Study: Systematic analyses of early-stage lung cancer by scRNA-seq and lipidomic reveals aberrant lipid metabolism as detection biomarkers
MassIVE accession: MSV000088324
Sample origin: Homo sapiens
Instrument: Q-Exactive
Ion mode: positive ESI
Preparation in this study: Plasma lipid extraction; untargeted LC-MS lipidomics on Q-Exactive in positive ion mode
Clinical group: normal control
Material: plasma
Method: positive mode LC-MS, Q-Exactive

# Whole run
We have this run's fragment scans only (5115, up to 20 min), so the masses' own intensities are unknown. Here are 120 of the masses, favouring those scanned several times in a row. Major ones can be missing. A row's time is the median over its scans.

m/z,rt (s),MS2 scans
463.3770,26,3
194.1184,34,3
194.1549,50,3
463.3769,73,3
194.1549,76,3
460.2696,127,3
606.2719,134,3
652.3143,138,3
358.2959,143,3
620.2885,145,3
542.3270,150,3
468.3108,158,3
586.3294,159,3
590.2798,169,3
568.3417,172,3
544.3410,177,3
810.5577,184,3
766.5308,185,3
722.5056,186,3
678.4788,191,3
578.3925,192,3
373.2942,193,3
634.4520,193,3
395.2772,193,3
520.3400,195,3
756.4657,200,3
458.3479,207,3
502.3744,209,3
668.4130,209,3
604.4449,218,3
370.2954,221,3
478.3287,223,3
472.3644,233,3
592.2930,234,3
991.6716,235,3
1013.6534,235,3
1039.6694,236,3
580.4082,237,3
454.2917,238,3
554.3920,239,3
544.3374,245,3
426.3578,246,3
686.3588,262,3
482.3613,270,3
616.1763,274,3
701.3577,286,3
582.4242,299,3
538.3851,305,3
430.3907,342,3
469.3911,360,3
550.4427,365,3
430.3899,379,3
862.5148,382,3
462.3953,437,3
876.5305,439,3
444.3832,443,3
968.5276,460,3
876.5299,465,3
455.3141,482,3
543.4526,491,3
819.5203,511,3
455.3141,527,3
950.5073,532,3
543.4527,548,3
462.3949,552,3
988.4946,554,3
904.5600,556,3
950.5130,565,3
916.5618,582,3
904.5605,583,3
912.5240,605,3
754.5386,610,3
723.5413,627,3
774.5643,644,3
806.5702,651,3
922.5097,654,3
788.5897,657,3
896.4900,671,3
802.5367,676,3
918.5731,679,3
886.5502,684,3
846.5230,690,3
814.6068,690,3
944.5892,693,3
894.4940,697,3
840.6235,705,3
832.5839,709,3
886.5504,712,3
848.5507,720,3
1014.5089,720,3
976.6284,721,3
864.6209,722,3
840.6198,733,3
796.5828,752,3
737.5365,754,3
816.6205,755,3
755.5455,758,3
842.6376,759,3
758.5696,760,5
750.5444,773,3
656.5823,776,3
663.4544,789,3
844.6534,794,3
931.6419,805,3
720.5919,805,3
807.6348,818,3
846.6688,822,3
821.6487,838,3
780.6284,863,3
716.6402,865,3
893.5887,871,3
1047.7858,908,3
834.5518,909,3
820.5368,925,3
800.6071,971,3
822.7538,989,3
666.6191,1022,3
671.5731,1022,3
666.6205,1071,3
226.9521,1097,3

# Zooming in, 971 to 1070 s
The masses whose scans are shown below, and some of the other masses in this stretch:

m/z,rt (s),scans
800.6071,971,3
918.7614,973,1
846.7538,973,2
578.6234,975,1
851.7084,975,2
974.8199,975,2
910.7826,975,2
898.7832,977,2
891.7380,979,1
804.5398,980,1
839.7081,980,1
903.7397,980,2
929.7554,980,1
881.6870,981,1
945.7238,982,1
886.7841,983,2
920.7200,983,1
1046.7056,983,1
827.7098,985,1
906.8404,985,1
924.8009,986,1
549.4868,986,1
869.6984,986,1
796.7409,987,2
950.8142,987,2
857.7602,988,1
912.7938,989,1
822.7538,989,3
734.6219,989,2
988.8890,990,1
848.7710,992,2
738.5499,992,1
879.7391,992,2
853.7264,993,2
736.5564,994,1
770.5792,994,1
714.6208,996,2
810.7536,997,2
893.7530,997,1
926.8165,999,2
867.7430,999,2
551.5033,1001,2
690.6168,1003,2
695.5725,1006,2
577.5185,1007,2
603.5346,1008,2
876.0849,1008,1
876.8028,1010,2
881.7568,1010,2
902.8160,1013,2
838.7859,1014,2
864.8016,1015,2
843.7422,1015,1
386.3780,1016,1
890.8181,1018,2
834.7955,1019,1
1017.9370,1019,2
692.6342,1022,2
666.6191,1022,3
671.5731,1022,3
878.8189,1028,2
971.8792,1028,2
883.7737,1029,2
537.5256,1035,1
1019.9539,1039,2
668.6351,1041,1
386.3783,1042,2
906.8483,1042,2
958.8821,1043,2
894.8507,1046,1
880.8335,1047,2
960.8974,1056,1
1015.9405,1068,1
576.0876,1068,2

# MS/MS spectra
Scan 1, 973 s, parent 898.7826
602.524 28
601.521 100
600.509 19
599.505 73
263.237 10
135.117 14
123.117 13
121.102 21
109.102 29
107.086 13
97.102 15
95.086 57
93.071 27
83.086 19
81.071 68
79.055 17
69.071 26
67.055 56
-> Lipid: TG 54:5 (C57H100O6, [M+NH4]+).
Peak formulas, by exact mass: m/z 67.055 C5H7+ | m/z 69.071 C5H9+ | m/z 79.055 C6H7+ | m/z 81.071 C6H9+ | m/z 83.086 C6H11+ | m/z 93.071 C7H9+ | m/z 95.086 C7H11+ | m/z 97.102 C7H13+ | m/z 107.086 C8H11+ | m/z 109.102 C8H13+ | m/z 121.102 C9H13+ | m/z 123.117 C9H15+ | m/z 135.117 C10H15+ | m/z 263.237 C18H31O+ | m/z 599.505 C39H67O4+ | m/z 601.521 C39H69O4+

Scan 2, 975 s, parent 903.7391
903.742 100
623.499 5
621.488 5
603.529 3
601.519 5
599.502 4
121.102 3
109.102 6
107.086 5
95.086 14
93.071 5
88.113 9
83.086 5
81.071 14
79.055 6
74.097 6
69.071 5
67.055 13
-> Elutes with scan 1, and the two masses fit one molecule, C57H100O6, as [M+NH4]+ there and [M+Na]+ here. That would make the ion C57H100NaO6+.
Peak formulas, by exact mass: m/z 67.055 C5H7+ | m/z 69.071 C5H9+ | m/z 79.055 C6H7+ | m/z 81.071 C6H9+ | m/z 83.086 C6H11+ | m/z 93.071 C7H9+ | m/z 95.086 C7H11+ | m/z 107.086 C8H11+ | m/z 109.102 C8H13+ | m/z 121.102 C9H13+ | m/z 903.742 C57H100NaO6+ (precursor)

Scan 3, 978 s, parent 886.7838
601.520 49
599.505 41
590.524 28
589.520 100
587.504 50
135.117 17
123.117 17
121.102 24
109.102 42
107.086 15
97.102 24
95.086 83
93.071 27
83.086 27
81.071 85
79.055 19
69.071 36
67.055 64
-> [M+NH4]+ of TG 53:4, C56H100O6 (rule-based lipid annotation).
Peak formulas, by exact mass: m/z 67.055 C5H7+ | m/z 69.071 C5H9+ | m/z 79.055 C6H7+ | m/z 81.071 C6H9+ | m/z 83.086 C6H11+ | m/z 93.071 C7H9+ | m/z 95.086 C7H11+ | m/z 97.102 C7H13+ | m/z 107.086 C8H11+ | m/z 109.102 C8H13+ | m/z 121.102 C9H13+ | m/z 123.117 C9H15+ | m/z 135.117 C10H15+ | m/z 587.504 C38H67O4+ | m/z 589.520 C38H69O4+ | m/z 599.505 C39H67O4+ | m/z 601.520 C39H69O4+

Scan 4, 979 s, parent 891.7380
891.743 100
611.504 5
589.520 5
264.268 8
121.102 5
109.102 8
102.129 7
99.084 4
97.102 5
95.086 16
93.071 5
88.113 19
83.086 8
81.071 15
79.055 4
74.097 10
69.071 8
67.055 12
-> Appears at about the same time as scan 3, and the two masses fit one molecule, C56H100O6, as [M+NH4]+ there and [M+Na]+ here. So this ion is probably C56H100NaO6+.
Peak formulas, by exact mass: m/z 67.055 C5H7+ | m/z 69.071 C5H9+ | m/z 79.055 C6H7+ | m/z 81.071 C6H9+ | m/z 83.086 C6H11+ | m/z 93.071 C7H9+ | m/z 95.086 C7H11+ | m/z 97.102 C7H13+ | m/z 109.102 C8H13+ | m/z 121.102 C9H13+ | m/z 891.743 C56H100NaO6+ (precursor)

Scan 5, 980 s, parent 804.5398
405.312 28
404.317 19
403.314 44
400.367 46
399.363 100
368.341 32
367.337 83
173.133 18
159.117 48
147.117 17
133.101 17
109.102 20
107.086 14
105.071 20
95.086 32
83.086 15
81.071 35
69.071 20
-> Fragments with one fitting formula: 109.102 C8H13+, 107.086 C8H11+, 105.071 C8H9+, 95.086 C7H11+, 83.086 C6H11+, 81.071 C6H9+, 69.071 C5H9+.

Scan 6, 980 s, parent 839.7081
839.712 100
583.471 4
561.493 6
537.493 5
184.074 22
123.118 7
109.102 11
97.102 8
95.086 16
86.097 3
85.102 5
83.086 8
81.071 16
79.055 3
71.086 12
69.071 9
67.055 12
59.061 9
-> Fragments with one fitting formula: 123.118 C9H15+, 109.102 C8H13+, 97.102 C7H13+, 95.086 C7H11+, 86.097 C5H12N+, 85.102 C6H13+, 83.086 C6H11+, 81.071 C6H9+, 79.055 C6H7+, 71.086 C5H11+, 69.071 C5H9+, 67.055 C5H7+, 59.061 C2H7N2+.

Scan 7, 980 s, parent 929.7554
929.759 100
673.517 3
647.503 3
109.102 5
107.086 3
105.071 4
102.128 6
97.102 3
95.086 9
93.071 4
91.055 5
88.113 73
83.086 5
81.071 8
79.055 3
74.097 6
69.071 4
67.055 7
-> Ion formula C59H102NaO6+; adduct and structure open.

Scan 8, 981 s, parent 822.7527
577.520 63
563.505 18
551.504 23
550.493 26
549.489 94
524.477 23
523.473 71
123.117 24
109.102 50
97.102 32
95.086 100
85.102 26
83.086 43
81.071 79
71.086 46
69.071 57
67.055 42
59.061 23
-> triacylglycerol; TG 48:1; C51H96O6; [M+NH4]+. Sum composition; the individual chains are not resolved.
Peak formulas, by exact mass: m/z 67.055 C5H7+ | m/z 69.071 C5H9+ | m/z 71.086 C5H11+ | m/z 81.071 C6H9+ | m/z 83.086 C6H11+ | m/z 85.102 C6H13+ | m/z 95.086 C7H11+ | m/z 97.102 C7H13+ | m/z 109.102 C8H13+ | m/z 123.117 C9H15+ | m/z 523.473 C33H63O4+ | m/z 549.489 C35H65O4+ | m/z 551.504 C35H67O4+ | m/z 563.505 C36H67O4+ | m/z 577.520 C37H69O4+

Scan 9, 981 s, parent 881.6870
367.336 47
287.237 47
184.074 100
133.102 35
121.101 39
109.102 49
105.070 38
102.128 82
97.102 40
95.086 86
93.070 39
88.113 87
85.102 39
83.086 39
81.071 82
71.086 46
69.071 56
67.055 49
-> Fragments with one fitting formula: 109.102 C8H13+, 102.128 C6H16N+, 97.102 C7H13+, 95.086 C7H11+, 93.070 C7H9+, 88.113 C5H14N+, 85.102 C6H13+, 83.086 C6H11+, 81.071 C6H9+, 71.086 C5H11+, 69.071 C5H9+, 67.055 C5H7+.

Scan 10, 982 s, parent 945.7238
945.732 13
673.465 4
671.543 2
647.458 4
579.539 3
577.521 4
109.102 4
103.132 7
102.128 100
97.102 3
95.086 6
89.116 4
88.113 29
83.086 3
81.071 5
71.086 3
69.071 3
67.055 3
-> Ion formula C59H102KO6+; adduct and structure open. This ion alone may not settle the call. Much of the strong signal is not assigned to this ion.

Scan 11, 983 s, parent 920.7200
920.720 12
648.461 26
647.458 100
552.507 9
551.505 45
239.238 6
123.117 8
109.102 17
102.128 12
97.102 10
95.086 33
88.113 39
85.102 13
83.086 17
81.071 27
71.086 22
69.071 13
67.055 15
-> Fragments with one fitting formula: 109.102 C8H13+, 102.128 C6H16N+, 97.102 C7H13+, 95.086 C7H11+, 88.113 C5H14N+, 85.102 C6H13+, 83.086 C6H11+, 81.071 C6H9+, 71.086 C5H11+, 69.071 C5H9+, 67.055 C5H7+.

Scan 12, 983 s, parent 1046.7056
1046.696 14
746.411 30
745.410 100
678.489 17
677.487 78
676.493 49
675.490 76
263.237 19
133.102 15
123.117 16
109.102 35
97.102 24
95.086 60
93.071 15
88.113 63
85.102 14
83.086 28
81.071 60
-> Fragments with one fitting formula: 133.102 C10H13+, 109.102 C8H13+, 97.102 C7H13+, 95.086 C7H11+, 93.071 C7H9+, 88.113 C5H14N+, 85.102 C6H13+, 83.086 C6H11+, 81.071 C6H9+.

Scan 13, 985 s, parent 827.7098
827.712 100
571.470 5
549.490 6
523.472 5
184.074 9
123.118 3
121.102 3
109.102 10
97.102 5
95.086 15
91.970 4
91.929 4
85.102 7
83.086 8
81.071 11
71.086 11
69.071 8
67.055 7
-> Elutes with scan 8, and the two masses fit one molecule, C51H96O6, as [M+NH4]+ there and [M+Na]+ here. From this scan alone: Fragments with one fitting formula: 123.118 C9H15+, 121.102 C9H13+, 109.102 C8H13+, 97.102 C7H13+, 95.086 C7H11+, 85.102 C6H13+, 83.086 C6H11+, 81.071 C6H9+, 71.086 C5H11+, 69.071 C5H9+, 67.055 C5H7+.

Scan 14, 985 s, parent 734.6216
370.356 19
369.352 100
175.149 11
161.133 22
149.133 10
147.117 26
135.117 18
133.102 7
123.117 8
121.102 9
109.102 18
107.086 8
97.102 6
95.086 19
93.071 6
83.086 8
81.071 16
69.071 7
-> Fragments with one fitting formula: 109.102 C8H13+, 107.086 C8H11+, 97.102 C7H13+, 95.086 C7H11+, 93.071 C7H9+, 83.086 C6H11+, 81.071 C6H9+, 69.071 C5H9+.

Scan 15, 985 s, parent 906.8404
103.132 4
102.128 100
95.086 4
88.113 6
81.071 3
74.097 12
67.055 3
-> Best ion formula, uncertain: C57H112NO6+. A better scan would help confirm this. (p = 0.74)

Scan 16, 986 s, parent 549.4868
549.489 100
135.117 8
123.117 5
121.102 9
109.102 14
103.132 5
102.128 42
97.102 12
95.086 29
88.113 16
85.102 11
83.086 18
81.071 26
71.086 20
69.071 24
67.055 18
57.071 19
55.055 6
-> Ion formula C35H65O4+; adduct and structure open. (p = 1.00).
Peak formulas, by exact mass: m/z 55.055 C4H7+ | m/z 57.071 C4H9+ | m/z 67.055 C5H7+ | m/z 69.071 C5H9+ | m/z 71.086 C5H11+ | m/z 81.071 C6H9+ | m/z 83.086 C6H11+ | m/z 85.102 C6H13+ | m/z 95.086 C7H11+ | m/z 97.102 C7H13+ | m/z 109.102 C8H13+ | m/z 121.102 C9H13+ | m/z 123.117 C9H15+ | m/z 135.117 C10H15+ | m/z 549.489 C35H65O4+ (precursor)

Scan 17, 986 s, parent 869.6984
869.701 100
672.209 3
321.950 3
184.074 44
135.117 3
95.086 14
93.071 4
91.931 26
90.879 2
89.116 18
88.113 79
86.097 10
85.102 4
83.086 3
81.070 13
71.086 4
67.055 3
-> Fragments with one fitting formula: 95.086 C7H11+, 88.113 C5H14N+, 86.097 C5H12N+, 85.102 C6H13+, 81.070 C6H9+.

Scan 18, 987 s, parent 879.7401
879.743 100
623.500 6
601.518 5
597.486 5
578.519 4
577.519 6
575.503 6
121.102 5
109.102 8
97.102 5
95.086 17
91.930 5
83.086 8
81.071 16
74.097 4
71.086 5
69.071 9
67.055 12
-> Likely formula C55H100O6 ([M+Na]+, ion C55H100NaO6+). (p = 0.89).
Peak formulas, by exact mass: m/z 67.055 C5H7+ | m/z 69.071 C5H9+ | m/z 71.086 C5H11+ | m/z 81.071 C6H9+ | m/z 83.086 C6H11+ | m/z 95.086 C7H11+ | m/z 97.102 C7H13+ | m/z 109.102 C8H13+ | m/z 121.102 C9H13+ | m/z 623.500 C39H68NaO4+ | m/z 879.743 C55H100NaO6+ (precursor)

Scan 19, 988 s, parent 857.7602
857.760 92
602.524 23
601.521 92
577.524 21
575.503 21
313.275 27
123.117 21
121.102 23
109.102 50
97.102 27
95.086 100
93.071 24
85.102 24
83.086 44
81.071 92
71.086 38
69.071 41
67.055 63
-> Appears at about the same time as scan 18, and together they fit one molecule, C55H100O6, as [M+Na]+ there and [M+H]+ here. That would make the ion C55H101O6+.
Peak formulas, by exact mass: m/z 67.055 C5H7+ | m/z 69.071 C5H9+ | m/z 71.086 C5H11+ | m/z 81.071 C6H9+ | m/z 83.086 C6H11+ | m/z 85.102 C6H13+ | m/z 93.071 C7H9+ | m/z 95.086 C7H11+ | m/z 97.102 C7H13+ | m/z 109.102 C8H13+ | m/z 121.102 C9H13+ | m/z 123.117 C9H15+ | m/z 313.275 C19H37O3+ | m/z 575.503 C37H67O4+ | m/z 577.524 C37H69O4+ | m/z 601.521 C39H69O4+ | m/z 857.760 C55H101O6+ (precursor)

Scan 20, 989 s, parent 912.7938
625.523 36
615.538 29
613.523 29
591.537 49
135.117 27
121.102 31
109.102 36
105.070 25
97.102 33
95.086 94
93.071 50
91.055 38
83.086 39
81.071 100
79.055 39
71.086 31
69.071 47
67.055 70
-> Likely formula C58H102O6 ([M+NH4]+, ion C58H106NO6+). A better scan would help confirm this. (p = 0.86).
Peak formulas, by exact mass: m/z 67.055 C5H7+ | m/z 69.071 C5H9+ | m/z 71.086 C5H11+ | m/z 79.055 C6H7+ | m/z 81.071 C6H9+ | m/z 83.086 C6H11+ | m/z 91.055 C7H7+ | m/z 93.071 C7H9+ | m/z 95.086 C7H11+ | m/z 97.102 C7H13+ | m/z 105.070 C8H9+ | m/z 109.102 C8H13+ | m/z 121.102 C9H13+ | m/z 135.117 C10H15+ | m/z 591.537 C38H71O4+ | m/z 613.523 C40H69O4+ | m/z 615.538 C40H71O4+ | m/z 625.523 C41H69O4+

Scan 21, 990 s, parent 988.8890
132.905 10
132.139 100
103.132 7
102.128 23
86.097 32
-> Fragments with one fitting formula: 132.139 C7H18NO+, 102.128 C6H16N+, 86.097 C5H12N+. Commonly read as 86.097 (leucine or isoleucine immonium), though other structures fit.

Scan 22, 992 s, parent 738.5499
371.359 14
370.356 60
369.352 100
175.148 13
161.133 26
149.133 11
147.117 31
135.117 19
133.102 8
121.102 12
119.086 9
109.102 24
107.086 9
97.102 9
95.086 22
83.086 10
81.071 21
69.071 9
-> Ranked ion formulas (unconfirmed): C40H77NNaO9+, score 0.12. Fragments with one fitting formula: 133.102 C10H13+, 119.086 C9H11+, 109.102 C8H13+, 97.102 C7H13+, 95.086 C7H11+, 83.086 C6H11+, 81.071 C6H9+, 69.071 C5H9+.

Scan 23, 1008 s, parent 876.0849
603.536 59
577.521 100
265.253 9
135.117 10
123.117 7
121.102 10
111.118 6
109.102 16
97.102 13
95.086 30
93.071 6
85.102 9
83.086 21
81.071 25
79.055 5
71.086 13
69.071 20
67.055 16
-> Fragments with one fitting formula: 111.118 C8H15+, 109.102 C8H13+, 97.102 C7H13+, 95.086 C7H11+, 93.071 C7H9+, 85.102 C6H13+, 83.086 C6H11+, 81.071 C6H9+, 79.055 C6H7+, 71.086 C5H11+, 69.071 C5H9+, 67.055 C5H7+.

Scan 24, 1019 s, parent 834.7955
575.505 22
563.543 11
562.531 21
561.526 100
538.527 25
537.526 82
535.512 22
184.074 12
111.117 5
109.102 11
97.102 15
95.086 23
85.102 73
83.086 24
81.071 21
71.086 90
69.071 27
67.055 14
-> Ion formula C53H104NO5+; adduct and structure open. (p = 0.99).
Peak formulas, by exact mass: m/z 67.055 C5H7+ | m/z 69.071 C5H9+ | m/z 71.086 C5H11+ | m/z 81.071 C6H9+ | m/z 83.086 C6H11+ | m/z 85.102 C6H13+ | m/z 95.086 C7H11+ | m/z 97.102 C7H13+ | m/z 109.102 C8H13+ | m/z 111.117 C8H15+ | m/z 535.512 C35H67O3+ | m/z 537.526 C35H69O3+ | m/z 561.526 C37H69O3+ | m/z 563.543 C37H71O3+

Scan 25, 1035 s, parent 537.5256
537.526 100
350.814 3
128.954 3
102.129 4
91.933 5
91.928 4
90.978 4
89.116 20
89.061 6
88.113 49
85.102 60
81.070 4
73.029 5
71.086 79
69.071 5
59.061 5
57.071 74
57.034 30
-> Fragments with one fitting formula: 89.061 C4H9O2+, 88.113 C5H14N+, 85.102 C6H13+, 81.070 C6H9+, 73.029 C3H5O2+, 71.086 C5H11+, 69.071 C5H9+, 59.061 C2H7N2+, 57.071 C4H9+, 57.034 C3H5O+.

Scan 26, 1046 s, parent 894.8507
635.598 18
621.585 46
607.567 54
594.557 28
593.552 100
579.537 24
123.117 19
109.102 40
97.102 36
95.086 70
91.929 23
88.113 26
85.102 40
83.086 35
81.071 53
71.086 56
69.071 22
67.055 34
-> Ion formula C56H112NO6+; adduct and structure open. (p = 0.98).
Peak formulas, by exact mass: m/z 67.055 C5H7+ | m/z 69.071 C5H9+ | m/z 71.086 C5H11+ | m/z 81.071 C6H9+ | m/z 83.086 C6H11+ | m/z 85.102 C6H13+ | m/z 95.086 C7H11+ | m/z 97.102 C7H13+ | m/z 109.102 C8H13+ | m/z 123.117 C9H15+ | m/z 579.537 C37H71O4+ | m/z 593.552 C38H73O4+ | m/z 607.567 C39H75O4+ | m/z 621.585 C40H77O4+ | m/z 635.598 C41H79O4+

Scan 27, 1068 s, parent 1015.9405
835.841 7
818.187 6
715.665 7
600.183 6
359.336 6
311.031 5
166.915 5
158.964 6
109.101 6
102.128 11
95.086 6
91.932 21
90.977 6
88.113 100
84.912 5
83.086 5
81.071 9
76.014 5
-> Ion formula C64H123N2O6+; adduct and structure open. This ion alone may not settle the call. (p = 0.95).
Peak formulas, by exact mass: m/z 81.071 C6H9+ | m/z 83.086 C6H11+ | m/z 88.113 C5H14N+ | m/z 95.086 C7H11+ | m/z 102.128 C6H16N+ | m/z 109.101 C8H13+ | m/z 359.336 C25H43O+ | m/z 835.841 C57H107N2O+ loss of C7H16O5

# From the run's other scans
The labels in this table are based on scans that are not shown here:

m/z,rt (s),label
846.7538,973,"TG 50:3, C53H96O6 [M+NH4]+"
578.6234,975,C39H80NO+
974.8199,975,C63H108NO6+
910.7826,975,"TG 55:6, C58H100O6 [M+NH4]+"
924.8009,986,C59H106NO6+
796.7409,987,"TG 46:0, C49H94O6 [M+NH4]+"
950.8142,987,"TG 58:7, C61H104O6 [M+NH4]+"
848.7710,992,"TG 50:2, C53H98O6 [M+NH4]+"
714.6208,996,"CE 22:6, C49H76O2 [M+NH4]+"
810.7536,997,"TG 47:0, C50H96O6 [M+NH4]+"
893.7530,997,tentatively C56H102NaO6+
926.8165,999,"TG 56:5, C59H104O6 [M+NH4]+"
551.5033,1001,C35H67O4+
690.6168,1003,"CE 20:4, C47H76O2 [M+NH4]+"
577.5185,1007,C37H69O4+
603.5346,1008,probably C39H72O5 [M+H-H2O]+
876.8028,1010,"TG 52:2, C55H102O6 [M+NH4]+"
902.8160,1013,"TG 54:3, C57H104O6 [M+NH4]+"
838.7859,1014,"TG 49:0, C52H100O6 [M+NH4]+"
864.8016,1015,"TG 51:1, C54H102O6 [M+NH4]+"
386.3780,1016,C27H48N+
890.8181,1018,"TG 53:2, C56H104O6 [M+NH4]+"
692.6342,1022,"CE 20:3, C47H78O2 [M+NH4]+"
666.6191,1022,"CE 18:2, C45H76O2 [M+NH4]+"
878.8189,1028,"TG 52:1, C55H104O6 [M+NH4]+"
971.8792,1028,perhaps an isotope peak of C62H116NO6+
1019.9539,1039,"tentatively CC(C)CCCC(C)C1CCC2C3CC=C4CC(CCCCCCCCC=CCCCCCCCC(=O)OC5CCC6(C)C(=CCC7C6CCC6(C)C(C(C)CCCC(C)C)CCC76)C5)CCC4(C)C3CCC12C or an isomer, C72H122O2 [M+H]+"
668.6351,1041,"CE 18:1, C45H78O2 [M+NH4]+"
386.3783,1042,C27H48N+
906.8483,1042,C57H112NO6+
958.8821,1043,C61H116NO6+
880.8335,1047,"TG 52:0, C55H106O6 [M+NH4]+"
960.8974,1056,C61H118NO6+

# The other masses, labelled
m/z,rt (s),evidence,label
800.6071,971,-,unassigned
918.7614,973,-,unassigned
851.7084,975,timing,probably [M+Na]+ of the molecule that gives 846.7538 (TG 50:3)
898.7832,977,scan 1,"TG 54:5, C57H100O6 [M+NH4]+"
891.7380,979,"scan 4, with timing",probably [M+Na]+ of the molecule that gives 886.7841 (TG 53:4)
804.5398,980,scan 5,unassigned
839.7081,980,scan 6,unassigned
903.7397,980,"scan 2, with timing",probably [M+Na]+ of the molecule that gives 898.7832 (TG 54:5)
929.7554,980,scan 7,probably C59H102NaO6+
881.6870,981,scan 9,unassigned
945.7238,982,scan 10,probably C59H102KO6+ (the spectrum may be mixed)
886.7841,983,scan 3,"TG 53:4, C56H100O6 [M+NH4]+"
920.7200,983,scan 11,unassigned
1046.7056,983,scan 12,unassigned
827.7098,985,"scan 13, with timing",probably [M+Na]+ of the molecule that gives 822.7538 (TG 48:1)
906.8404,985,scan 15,tentatively C57H112NO6+
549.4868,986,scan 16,C35H65O4+
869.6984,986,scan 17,unassigned
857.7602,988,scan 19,probably C55H100O6 [M+H]+
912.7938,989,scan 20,probably C58H102O6 [M+NH4]+
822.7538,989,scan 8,"TG 48:1, C51H96O6 [M+NH4]+"
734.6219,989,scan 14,unassigned
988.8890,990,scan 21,unassigned
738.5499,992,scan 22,unassigned
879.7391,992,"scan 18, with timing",probably [M+Na]+ of the molecule that gives 857.7602 (C55H100O6)
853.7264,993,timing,probably [M+Na]+ of the molecule that gives 848.7710 (TG 50:2)
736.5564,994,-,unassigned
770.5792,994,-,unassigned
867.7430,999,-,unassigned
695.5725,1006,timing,probably [M+Na]+ of the molecule that gives 690.6168 (CE 20:4)
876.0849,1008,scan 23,unassigned
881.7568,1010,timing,probably [M+Na]+ of the molecule that gives 876.8028 (TG 52:2)
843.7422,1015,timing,probably [M+Na]+ of the molecule that gives 838.7859 (TG 49:0)
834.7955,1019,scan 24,C53H104NO5+
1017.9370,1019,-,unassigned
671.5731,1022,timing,probably [M+Na]+ of the molecule that gives 666.6191 (CE 18:2)
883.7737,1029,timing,probably [M+Na]+ of the molecule that gives 878.8189 (TG 52:1)
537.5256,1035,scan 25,unassigned
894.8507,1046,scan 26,C56H112NO6+
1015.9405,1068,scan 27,probably C64H123N2O6+
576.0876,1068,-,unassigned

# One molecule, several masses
- At 973 s, 2 masses probably come from one molecule, TG 50:3 (C53H96O6): 846.7538 [M+NH4]+ and 851.7084 [M+Na]+.
- At 977 s, 2 masses probably come from one molecule, TG 54:5 (C57H100O6): 898.7832 [M+NH4]+ and 903.7397 [M+Na]+.
- At 983 s, 2 masses probably come from one molecule, TG 53:4 (C56H100O6): 886.7841 [M+NH4]+ and 891.7380 [M+Na]+.
- At 988 s, 2 masses probably come from one molecule, C55H100O6: 857.7602 [M+H]+ and 879.7391 [M+Na]+.
- At 989 s, 2 masses probably come from one molecule, TG 48:1 (C51H96O6): 822.7538 [M+NH4]+ and 827.7098 [M+Na]+.
- At 992 s, 2 masses probably come from one molecule, TG 50:2 (C53H98O6): 848.7710 [M+NH4]+ and 853.7264 [M+Na]+.
- At 1003 s, 2 masses probably come from one molecule, CE 20:4 (C47H76O2): 690.6168 [M+NH4]+ and 695.5725 [M+Na]+.
- At 1010 s, 2 masses probably come from one molecule, TG 52:2 (C55H102O6): 876.8028 [M+NH4]+ and 881.7568 [M+Na]+.
- At 1014 s, 2 masses probably come from one molecule, TG 49:0 (C52H100O6): 838.7859 [M+NH4]+ and 843.7422 [M+Na]+.
- At 1022 s, 2 masses probably come from one molecule, CE 18:2 (C45H76O2): 666.6191 [M+NH4]+ and 671.5731 [M+Na]+.
- At 1028 s, 2 masses probably come from one molecule, TG 52:1 (C55H104O6): 878.8189 [M+NH4]+ and 883.7737 [M+Na]+.